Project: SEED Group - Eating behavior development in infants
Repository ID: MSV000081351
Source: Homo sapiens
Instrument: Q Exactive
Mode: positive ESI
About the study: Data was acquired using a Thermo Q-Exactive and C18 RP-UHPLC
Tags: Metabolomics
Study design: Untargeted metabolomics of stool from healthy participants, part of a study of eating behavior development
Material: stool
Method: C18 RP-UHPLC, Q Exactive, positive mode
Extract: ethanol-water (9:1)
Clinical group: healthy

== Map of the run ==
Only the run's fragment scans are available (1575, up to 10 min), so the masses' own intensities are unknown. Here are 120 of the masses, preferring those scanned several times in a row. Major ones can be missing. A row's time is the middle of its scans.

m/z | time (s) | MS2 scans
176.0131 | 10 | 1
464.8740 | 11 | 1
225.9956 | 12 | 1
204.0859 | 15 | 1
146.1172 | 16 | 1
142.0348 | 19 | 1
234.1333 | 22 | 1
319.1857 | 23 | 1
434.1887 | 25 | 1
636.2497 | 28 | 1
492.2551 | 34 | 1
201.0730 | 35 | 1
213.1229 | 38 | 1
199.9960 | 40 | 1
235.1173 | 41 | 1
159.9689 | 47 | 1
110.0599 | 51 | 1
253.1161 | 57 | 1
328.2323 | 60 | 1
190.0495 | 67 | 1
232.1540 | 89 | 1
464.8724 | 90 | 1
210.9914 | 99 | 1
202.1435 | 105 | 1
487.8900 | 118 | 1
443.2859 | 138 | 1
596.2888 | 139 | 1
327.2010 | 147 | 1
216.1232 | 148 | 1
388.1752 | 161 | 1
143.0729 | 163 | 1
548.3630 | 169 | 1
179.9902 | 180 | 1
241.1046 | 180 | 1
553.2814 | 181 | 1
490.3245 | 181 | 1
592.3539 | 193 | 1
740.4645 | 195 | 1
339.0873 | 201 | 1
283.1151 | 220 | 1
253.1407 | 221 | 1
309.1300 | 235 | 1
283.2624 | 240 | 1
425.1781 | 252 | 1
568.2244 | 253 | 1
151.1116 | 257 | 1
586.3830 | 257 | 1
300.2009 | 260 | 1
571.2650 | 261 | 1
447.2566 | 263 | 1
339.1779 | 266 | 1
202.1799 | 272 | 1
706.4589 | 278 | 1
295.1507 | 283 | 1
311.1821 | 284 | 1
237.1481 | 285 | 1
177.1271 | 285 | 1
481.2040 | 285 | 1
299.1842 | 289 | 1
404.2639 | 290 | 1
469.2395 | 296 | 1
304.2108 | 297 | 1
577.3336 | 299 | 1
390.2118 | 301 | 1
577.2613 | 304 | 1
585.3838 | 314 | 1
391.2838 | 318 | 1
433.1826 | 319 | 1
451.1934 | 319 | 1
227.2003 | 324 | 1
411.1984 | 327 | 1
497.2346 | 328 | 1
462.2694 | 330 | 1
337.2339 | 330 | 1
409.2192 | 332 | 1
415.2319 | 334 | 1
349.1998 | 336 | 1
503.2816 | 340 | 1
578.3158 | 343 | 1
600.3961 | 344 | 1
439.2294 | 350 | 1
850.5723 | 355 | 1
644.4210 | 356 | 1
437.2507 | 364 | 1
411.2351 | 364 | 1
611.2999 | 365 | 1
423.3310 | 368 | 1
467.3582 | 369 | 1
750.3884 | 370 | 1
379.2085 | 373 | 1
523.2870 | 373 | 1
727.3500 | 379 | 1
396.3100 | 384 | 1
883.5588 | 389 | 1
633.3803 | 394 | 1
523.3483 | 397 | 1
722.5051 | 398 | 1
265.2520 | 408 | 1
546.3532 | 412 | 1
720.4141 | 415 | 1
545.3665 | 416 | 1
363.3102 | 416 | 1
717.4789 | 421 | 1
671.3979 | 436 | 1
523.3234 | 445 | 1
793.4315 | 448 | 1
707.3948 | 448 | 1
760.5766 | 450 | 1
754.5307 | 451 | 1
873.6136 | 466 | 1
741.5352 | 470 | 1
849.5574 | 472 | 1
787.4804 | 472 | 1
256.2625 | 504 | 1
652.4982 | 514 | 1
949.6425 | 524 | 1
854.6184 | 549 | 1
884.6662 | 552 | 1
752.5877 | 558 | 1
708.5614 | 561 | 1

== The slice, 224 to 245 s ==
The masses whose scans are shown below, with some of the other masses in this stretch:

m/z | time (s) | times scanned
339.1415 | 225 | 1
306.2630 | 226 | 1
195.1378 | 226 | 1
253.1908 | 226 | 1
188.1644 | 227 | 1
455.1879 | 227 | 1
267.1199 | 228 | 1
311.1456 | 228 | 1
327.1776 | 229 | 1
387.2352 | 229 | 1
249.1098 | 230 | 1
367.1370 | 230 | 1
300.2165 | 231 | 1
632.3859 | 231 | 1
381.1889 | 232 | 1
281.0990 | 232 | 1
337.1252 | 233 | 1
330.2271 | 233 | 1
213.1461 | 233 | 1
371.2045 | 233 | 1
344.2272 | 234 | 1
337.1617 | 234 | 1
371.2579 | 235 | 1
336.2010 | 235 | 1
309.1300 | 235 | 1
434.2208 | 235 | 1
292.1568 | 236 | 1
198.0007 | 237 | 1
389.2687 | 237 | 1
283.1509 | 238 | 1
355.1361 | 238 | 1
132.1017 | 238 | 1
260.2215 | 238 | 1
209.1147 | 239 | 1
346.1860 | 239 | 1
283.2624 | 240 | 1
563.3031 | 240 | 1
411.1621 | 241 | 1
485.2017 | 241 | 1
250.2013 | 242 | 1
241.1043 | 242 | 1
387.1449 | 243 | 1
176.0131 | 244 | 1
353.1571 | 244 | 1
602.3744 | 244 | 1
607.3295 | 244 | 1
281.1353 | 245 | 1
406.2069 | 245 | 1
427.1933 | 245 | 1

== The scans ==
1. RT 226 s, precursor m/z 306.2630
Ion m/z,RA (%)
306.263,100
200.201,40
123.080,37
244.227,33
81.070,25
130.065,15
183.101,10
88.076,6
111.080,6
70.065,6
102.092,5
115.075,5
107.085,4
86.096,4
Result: Best ion formula, uncertain: C16H36NO4+. Confidence 0.57.
Fragment ions:
m/z 70.065 C4H8N+
m/z 81.070 C6H9+
m/z 86.096 C5H12N+
m/z 88.076 C4H10NO+
m/z 102.092 C5H12NO+
m/z 107.085 C8H11+
m/z 111.080 C7H11O+
m/z 115.075 C6H11O2+
m/z 123.080 C8H11O+
m/z 200.201 C12H26NO+ loss of C4H10O3
m/z 244.227 C14H30NO2+ loss of C2H6O2
m/z 306.263 C16H36NO4+ (precursor)

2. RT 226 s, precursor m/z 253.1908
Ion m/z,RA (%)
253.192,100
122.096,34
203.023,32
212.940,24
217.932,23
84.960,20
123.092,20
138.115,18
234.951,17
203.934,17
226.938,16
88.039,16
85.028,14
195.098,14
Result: Composition C14H25N2O2+; not identified further. A better scan would help confirm this.

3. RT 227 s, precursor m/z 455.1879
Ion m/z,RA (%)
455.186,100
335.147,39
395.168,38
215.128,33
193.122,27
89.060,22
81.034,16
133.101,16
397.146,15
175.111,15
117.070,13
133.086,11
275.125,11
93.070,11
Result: Best ion formula, uncertain: C20H32NaO10+. Confidence 0.59.
Fragment ions:
m/z 81.034 C5H5O+
m/z 89.060 C4H9O2+
m/z 93.070 C7H9+
m/z 117.070 C9H9+
m/z 175.111 C12H15O+
m/z 193.122 C12H17O2+
m/z 215.128 C11H19O4+
m/z 275.125 C14H20NaO4+ loss of C6H12O6
m/z 335.147 C16H24NaO6+ loss of C4H8O4
m/z 395.168 C18H28NaO8+ loss of C2H4O2
m/z 397.146 C17H26NaO9+ loss of C3H6O
m/z 455.186 C20H32NaO10+ (precursor)
Chance of each structure for C20H32O10 [M+Na]+:
COCOC1C(COC(C)=O)C(OC(C)=O)C2OC(C)(C)OC2C12COC(C)(C)O2: 0.14
something else: 0.86

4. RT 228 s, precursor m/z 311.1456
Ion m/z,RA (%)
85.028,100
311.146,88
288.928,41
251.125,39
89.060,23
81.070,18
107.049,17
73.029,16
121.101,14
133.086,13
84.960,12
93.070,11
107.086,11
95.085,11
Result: C14H24NaO6+; most likely C14H24O6 as [M+Na]+. No structure assigned. Confidence 0.77.
Fragment ions:
m/z 73.029 C3H5O2+
m/z 81.070 C6H9+
m/z 85.028 C4H5O2+
m/z 89.060 C4H9O2+
m/z 93.070 C7H9+
m/z 95.085 C7H11+
m/z 107.049 C7H7O+
m/z 107.086 C8H11+
m/z 121.101 C9H13+ loss of C5H11NaO6
m/z 251.125 C12H20NaO4+ loss of C2H4O2
m/z 311.146 C14H24NaO6+ (precursor)

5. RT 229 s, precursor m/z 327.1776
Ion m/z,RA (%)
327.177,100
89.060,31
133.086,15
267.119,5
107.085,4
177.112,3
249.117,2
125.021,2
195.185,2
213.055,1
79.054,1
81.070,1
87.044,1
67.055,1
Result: C15H28NaO6+; most likely C15H28O6 as [M+Na]+. No structure assigned. A better scan would help confirm this. Confidence 0.75.
Fragment ions:
m/z 79.054 C6H7+
m/z 81.070 C6H9+
m/z 89.060 C4H9O2+
m/z 107.085 C8H11+
m/z 125.021 C4H6NaO3+
m/z 177.112 C8H17O4+ loss of C7H11NaO2
m/z 267.119 C12H20NaO5+ loss of C3H8O
m/z 327.177 C15H28NaO6+ (precursor)

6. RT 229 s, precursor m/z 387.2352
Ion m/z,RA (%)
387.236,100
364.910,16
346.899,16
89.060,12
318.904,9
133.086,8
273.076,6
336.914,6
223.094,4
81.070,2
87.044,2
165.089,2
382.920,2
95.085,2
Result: Best ion formula, uncertain: C18H36NaO7+. Another ion of the same compound would help confirm this.

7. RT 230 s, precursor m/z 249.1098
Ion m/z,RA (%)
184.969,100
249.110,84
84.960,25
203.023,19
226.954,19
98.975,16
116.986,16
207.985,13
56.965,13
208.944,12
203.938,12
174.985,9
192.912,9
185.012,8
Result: Best ion formula, uncertain: C12H18NaO4+. The call may need more than this one scan. Some main peaks are unassigned, so the spectrum may be mixed.

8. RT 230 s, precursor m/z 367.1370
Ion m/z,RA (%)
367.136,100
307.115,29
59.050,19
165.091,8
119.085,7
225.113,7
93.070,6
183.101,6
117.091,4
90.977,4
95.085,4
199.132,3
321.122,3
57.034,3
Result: Best ion formula, uncertain: C16H24NaO8+. A better scan would help confirm this. Confidence 0.51.
Fragment ions:
m/z 57.034 C3H5O+
m/z 59.050 C3H7O+
m/z 93.070 C7H9+
m/z 95.085 C7H11+
m/z 117.091 C6H13O2+
m/z 119.085 C9H11+
m/z 165.091 C10H13O2+
m/z 183.101 C10H15O3+ loss of C6H9NaO5
m/z 199.132 C11H19O3+ loss of C5H5NaO5
m/z 225.113 C12H17O4+ loss of C4H7NaO4
m/z 307.115 C14H20NaO6+ loss of C2H4O2
m/z 367.136 C16H24NaO8+ (precursor)

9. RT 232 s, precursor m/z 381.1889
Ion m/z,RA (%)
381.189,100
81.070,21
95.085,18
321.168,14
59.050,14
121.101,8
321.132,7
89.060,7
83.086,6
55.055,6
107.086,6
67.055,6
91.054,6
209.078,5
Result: Best ion formula, uncertain: C20H29O7+. A better scan would help confirm this. Confidence 0.59.
Fragment ions:
m/z 55.055 C4H7+
m/z 59.050 C3H7O+
m/z 67.055 C5H7+
m/z 81.070 C6H9+
m/z 83.086 C6H11+
m/z 89.060 C4H9O2+
m/z 91.054 C7H7+
m/z 95.085 C7H11+
m/z 107.086 C8H11+
m/z 121.101 C9H13+
m/z 321.132 C17H21O6+ loss of C3H8O
m/z 321.168 C18H25O5+ loss of C2H4O2
m/z 381.189 C20H29O7+ (precursor)
Chance of each structure for C20H28O7 [M+H]+:
CC1CC23CC1CCC2C1(C(=O)O)CCC(O)C(C)(C(=O)O)C1C3C(=O)O: 0.19
something else: 0.81

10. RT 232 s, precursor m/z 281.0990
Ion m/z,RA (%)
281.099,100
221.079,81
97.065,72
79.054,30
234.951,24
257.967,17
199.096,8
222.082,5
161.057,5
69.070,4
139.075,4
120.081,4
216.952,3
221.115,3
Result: C12H18NaO6+; most likely C12H18O6 as [M+Na]+. No structure assigned. Confidence 0.79.
Fragment ions:
m/z 69.070 C5H9+
m/z 79.054 C6H7+
m/z 97.065 C6H9O+ loss of C6H9NaO5
m/z 139.075 C8H11O2+ loss of C4H7NaO4
m/z 161.057 C8H10NaO2+ loss of C4H8O4
m/z 199.096 C10H15O4+ loss of C2H3NaO2
m/z 221.079 C10H14NaO4+ loss of C2H4O2
m/z 281.099 C12H18NaO6+ (precursor)
Chance of each structure for C12H18O6 [M+Na]+:
(2,3-diacetyloxycyclohexyl) acetate, CC(=O)OC1CCCC(OC(C)=O)C1OC(C)=O: 0.06
[(2R,3S)-2,3-diacetyloxyhex-5-enyl] acetate, C=CCC(OC(C)=O)C(COC(C)=O)OC(C)=O: 0.04
something else: 0.90

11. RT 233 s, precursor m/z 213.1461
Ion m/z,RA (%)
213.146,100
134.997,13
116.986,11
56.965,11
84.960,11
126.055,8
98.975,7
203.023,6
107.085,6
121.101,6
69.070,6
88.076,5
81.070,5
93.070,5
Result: Formula: undetermined. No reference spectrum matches.

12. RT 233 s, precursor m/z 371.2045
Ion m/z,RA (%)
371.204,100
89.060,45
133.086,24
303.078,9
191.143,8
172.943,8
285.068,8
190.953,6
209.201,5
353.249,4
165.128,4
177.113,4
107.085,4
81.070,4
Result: Precursor loses C6H12O6 to 191.143. Small ions: 165.128 C11H17O+, 107.085 C8H11+, 89.060 C4H9O2+, 81.070 C6H9+. Often a marker: 89.060 (polyethylene glycol unit); isomers are possible. Formula: undetermined. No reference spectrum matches.

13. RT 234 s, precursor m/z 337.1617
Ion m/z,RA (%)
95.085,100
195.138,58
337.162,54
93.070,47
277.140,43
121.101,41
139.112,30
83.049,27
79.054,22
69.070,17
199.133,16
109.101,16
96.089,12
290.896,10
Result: C16H26NaO6+; most likely C16H26O6 as [M+Na]+. No structure assigned. Confidence 0.85.
Fragment ions:
m/z 69.070 C5H9+
m/z 79.054 C6H7+
m/z 83.049 C5H7O+
m/z 93.070 C7H9+
m/z 95.085 C7H11+
m/z 109.101 C8H13+
m/z 121.101 C9H13+
m/z 139.112 C9H15O+ loss of C7H11NaO5
m/z 195.138 C12H19O2+ loss of C4H7NaO4
m/z 199.133 C11H19O3+ loss of C5H7NaO3
m/z 277.140 C14H22NaO4+ loss of C2H4O2
m/z 337.162 C16H26NaO6+ (precursor)

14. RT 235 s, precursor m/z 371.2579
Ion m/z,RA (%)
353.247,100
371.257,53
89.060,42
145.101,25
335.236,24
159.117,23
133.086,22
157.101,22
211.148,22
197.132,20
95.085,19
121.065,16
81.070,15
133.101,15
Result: C24H35O3+; most likely C24H38O5 as [M+H-2H2O]+. No structure assigned. Confidence 0.77.
Fragment ions:
m/z 81.070 C6H9+
m/z 95.085 C7H11+
m/z 121.065 C8H9O+
m/z 145.101 C11H13+
m/z 157.101 C12H13+
m/z 159.117 C12H15+
m/z 197.132 C15H17+ loss of C9H18O3
m/z 211.148 C16H19+ loss of C8H16O3
m/z 335.236 C24H31O+ loss of 2 H2O
m/z 353.247 C24H33O2+ loss of H2O
m/z 371.257 C24H35O3+ (precursor)
Chance of each structure for C24H38O5 [M+H-2H2O]+:
CC(CCC(=O)O)C1CCC2C3C(=CC(O)C12C)C1(C)CCC(O)CC1CC3O: 0.12
CC(CCC(=O)O)C1CCC2C3C(=O)C(O)C4CC(O)CCC4(C)C3CCC12C: 0.10
CC(CCC(=O)O)C1CCC2C3C(O)C=C4CC(O)CCC4(C)C3C(O)CC12C: 0.03
something else: 0.75

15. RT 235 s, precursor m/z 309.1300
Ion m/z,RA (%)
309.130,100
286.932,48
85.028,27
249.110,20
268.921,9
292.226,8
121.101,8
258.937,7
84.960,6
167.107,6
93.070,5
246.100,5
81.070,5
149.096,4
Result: C14H22NaO6+; most likely C14H22O6 as [M+Na]+. No structure assigned.

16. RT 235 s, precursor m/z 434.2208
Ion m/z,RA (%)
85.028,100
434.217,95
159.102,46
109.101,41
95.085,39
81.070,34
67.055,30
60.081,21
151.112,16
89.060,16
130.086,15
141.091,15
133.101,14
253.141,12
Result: Small ions: 159.102 C8H15O3+, 151.112 C10H15O+, 141.091 C8H13O2+, 130.086 C6H12NO2+, 109.101 C8H13+, 95.085 C7H11+, 89.060 C4H9O2+, 85.028 C4H5O2+, 81.070 C6H9+, 67.055 C5H7+, 60.081 C3H10N+. Often a marker: 89.060 (polyethylene glycol unit), 85.028 (the acylcarnitine marker); isomers are possible. Formula: undetermined. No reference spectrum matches.

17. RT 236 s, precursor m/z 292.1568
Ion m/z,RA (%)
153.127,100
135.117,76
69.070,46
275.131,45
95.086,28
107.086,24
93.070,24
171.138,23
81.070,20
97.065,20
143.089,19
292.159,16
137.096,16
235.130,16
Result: Composition C13H26NO4S+; not identified further. Confidence 0.99.
Fragment ions:
m/z 69.070 C5H9+
m/z 81.070 C6H9+
m/z 93.070 C7H9+
m/z 95.086 C7H11+ loss of C6H15NO4S
m/z 97.065 C6H9O+ loss of C7H17NO3S
m/z 107.086 C8H11+
m/z 135.117 C10H15+
m/z 137.096 C9H13O+
m/z 143.089 C8H15S+ loss of C5H11NO4
m/z 153.127 C10H17O+ loss of C3H9NO3S
m/z 171.138 C10H19O2+ loss of C3H7NO2S
m/z 275.131 C13H23O4S+ loss of NH3
m/z 292.159 C13H26NO4S+ (precursor)

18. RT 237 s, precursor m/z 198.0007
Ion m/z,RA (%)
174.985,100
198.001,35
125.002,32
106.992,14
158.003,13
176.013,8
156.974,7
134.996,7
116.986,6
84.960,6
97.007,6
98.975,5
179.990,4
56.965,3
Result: Reads as calcium adduct ion (CaC5H8N3OS+). Confidence 0.56.

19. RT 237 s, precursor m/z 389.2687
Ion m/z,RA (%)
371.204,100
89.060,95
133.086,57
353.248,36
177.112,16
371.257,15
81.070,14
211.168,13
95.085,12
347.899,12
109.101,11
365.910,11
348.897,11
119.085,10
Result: Comes out with scan 14, and together they fit one molecule, C24H38O5, as [M+H-2H2O]+ there and [M+H-H2O]+ here. So this ion is probably C24H37O4+.
Fragment ions:
m/z 81.070 C6H9+
m/z 95.085 C7H11+
m/z 109.101 C8H13+
m/z 119.085 C9H11+
m/z 211.168 C13H23O2+ loss of C11H14O2
m/z 353.248 C24H33O2+ loss of 2 H2O
m/z 371.257 C24H35O3+ loss of H2O

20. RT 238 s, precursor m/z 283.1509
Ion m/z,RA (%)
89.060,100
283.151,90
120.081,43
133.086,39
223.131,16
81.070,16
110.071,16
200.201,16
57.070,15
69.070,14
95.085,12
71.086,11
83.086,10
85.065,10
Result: Precursor loses C2H4O2 to 223.131. Small ions: 120.081 C8H10N+, 110.071 C5H8N3+, 95.085 C7H11+, 89.060 C4H9O2+, 85.065 C5H9O+, 83.086 C6H11+, 81.070 C6H9+, 71.086 C5H11+, 69.070 C5H9+, 57.070 C4H9+. Often a marker: 120.081 (phenylalanine immonium), 110.071 (histidine immonium), 89.060 (polyethylene glycol unit); isomers are possible. Formula candidates: C11H19N6O3+ 0.25. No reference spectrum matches.

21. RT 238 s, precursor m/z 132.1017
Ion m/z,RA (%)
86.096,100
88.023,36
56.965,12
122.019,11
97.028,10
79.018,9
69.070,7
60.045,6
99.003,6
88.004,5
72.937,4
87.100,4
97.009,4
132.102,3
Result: Tentatively Leucine, CC(C)CC(N)C(=O)O or a related isomer (C6H13NO2, [M+H]+). Confidence 0.50. Likely class: Carboxylic acids and derivatives.
Fragment ions:
m/z 60.045 C2H6NO+ loss of C4H8O
m/z 69.070 C5H9+ loss of CH5NO2
m/z 86.096 C5H12N+ loss of CH2O2
m/z 132.102 C6H14NO2+ (precursor)

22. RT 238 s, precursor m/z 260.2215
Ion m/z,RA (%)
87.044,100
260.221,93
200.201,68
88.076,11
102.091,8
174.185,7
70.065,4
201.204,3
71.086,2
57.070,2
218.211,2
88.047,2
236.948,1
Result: C14H30NO3+; most likely C14H29NO3 as [M+H]+. No structure assigned. Confidence 0.90.
Fragment ions:
m/z 70.065 C4H8N+ loss of C10H22O3
m/z 87.044 C4H7O2+ loss of C10H23NO
m/z 88.076 C4H10NO+ loss of C10H20O2
m/z 102.091 C5H12NO+ loss of C9H18O2
m/z 174.185 C10H24NO+ loss of C4H6O2
m/z 200.201 C12H26NO+ loss of C2H4O2
m/z 260.221 C14H30NO3+ (precursor)
Chance of each structure for C14H29NO3 [M+H]+:
CCCCCCCCN(CCO)CCOC(C)=O (in silico): 0.15
something else: 0.85

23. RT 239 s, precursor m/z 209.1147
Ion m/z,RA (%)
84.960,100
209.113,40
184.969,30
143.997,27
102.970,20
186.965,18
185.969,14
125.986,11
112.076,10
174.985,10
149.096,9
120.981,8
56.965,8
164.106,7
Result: Best ion formula, uncertain: C10H18NaO3+. Some main peaks are unassigned, so the spectrum may be mixed.

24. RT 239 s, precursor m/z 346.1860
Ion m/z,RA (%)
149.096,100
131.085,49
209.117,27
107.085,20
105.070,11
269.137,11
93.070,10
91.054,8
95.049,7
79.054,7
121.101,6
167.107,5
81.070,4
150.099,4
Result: C16H28NO7+; most likely C16H24O7 as [M+NH4]+. No structure assigned. Confidence 1.00.
Fragment ions:
m/z 79.054 C6H7+
m/z 81.070 C6H9+
m/z 91.054 C7H7+
m/z 93.070 C7H9+
m/z 95.049 C6H7O+
m/z 105.070 C8H9+
m/z 107.085 C8H11+
m/z 121.101 C9H13+
m/z 131.085 C10H11+
m/z 149.096 C10H13O+ loss of C6H15NO6
m/z 167.107 C10H15O2+ loss of C6H13NO5
m/z 209.117 C12H17O3+ loss of C4H11NO4

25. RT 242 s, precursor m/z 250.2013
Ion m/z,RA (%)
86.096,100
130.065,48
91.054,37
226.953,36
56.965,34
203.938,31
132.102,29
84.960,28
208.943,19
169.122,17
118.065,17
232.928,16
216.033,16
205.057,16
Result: Best ion formula, uncertain: C12H28NO4+.

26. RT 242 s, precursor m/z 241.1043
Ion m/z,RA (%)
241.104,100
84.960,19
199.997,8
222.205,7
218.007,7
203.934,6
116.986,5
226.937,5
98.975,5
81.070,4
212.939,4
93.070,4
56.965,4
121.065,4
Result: Small ions: 81.070 C6H9+. Formula: undetermined. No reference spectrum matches.

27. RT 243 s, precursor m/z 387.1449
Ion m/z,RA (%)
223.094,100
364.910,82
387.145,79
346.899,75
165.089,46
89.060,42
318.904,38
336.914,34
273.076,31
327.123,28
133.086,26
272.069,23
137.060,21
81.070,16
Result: Precursor loses C2H4O2 to 327.123. Small ions: 137.060 C8H9O2+, 89.060 C4H9O2+, 81.070 C6H9+. Often a marker: 89.060 (polyethylene glycol unit); isomers are possible. Formula: undetermined. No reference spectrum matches.

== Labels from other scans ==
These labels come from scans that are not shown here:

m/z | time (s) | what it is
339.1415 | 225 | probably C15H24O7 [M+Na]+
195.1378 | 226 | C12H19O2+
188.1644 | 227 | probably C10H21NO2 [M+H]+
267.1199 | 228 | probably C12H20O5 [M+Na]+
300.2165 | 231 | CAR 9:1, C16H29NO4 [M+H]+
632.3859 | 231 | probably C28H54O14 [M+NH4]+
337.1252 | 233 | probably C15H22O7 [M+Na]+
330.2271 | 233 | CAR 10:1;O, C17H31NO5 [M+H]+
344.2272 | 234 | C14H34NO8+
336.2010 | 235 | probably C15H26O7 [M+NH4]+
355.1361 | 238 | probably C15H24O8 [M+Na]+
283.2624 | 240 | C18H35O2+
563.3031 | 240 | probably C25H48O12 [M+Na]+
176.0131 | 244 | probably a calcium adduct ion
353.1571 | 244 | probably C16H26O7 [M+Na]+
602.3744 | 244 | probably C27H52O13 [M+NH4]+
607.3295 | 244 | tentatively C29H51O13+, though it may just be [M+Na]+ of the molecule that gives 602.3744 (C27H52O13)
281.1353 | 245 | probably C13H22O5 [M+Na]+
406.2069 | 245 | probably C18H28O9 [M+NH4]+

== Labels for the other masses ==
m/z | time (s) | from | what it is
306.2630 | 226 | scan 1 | tentatively C16H36NO4+
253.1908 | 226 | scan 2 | probably C14H25N2O2+
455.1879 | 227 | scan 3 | tentatively C20H32NaO10+
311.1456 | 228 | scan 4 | probably C14H24O6 [M+Na]+
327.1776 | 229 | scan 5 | probably C15H28O6 [M+Na]+
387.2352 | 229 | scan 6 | tentatively C18H36NaO7+
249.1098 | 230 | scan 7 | tentatively C12H18NaO4+ (the spectrum may be mixed)
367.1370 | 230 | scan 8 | tentatively C16H24NaO8+
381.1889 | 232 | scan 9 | tentatively C20H29O7+
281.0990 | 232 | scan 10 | probably C12H18O6 [M+Na]+
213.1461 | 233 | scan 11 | not assigned
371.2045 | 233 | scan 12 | not assigned
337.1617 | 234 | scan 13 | probably C16H26O6 [M+Na]+
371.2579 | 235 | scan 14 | probably C24H38O5 [M+H-2H2O]+
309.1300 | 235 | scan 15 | probably C14H22O6 [M+Na]+
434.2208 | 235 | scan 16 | not assigned
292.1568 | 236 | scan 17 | C13H26NO4S+
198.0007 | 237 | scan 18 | probably a calcium adduct ion
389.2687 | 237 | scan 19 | C24H37O4+
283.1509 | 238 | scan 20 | not assigned
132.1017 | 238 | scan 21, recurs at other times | tentatively Leucine or an isomer, C6H13NO2 [M+H]+ (perhaps background, or a peak's tail)
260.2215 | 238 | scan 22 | probably C14H29NO3 [M+H]+
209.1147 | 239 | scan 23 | tentatively C10H18NaO3+ (the spectrum may be mixed)
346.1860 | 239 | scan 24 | probably C16H24O7 [M+NH4]+
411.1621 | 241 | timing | probably [M+Na]+ of the molecule that gives 406.2069 (C18H28O9)
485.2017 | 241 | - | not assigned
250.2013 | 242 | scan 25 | tentatively C12H28NO4+
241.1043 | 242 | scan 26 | not assigned
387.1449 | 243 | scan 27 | not assigned
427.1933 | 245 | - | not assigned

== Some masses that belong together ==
- At 245 s, 2 masses probably come from one molecule, C18H28O9: 406.2069 [M+NH4]+ and 411.1621 [M+Na]+.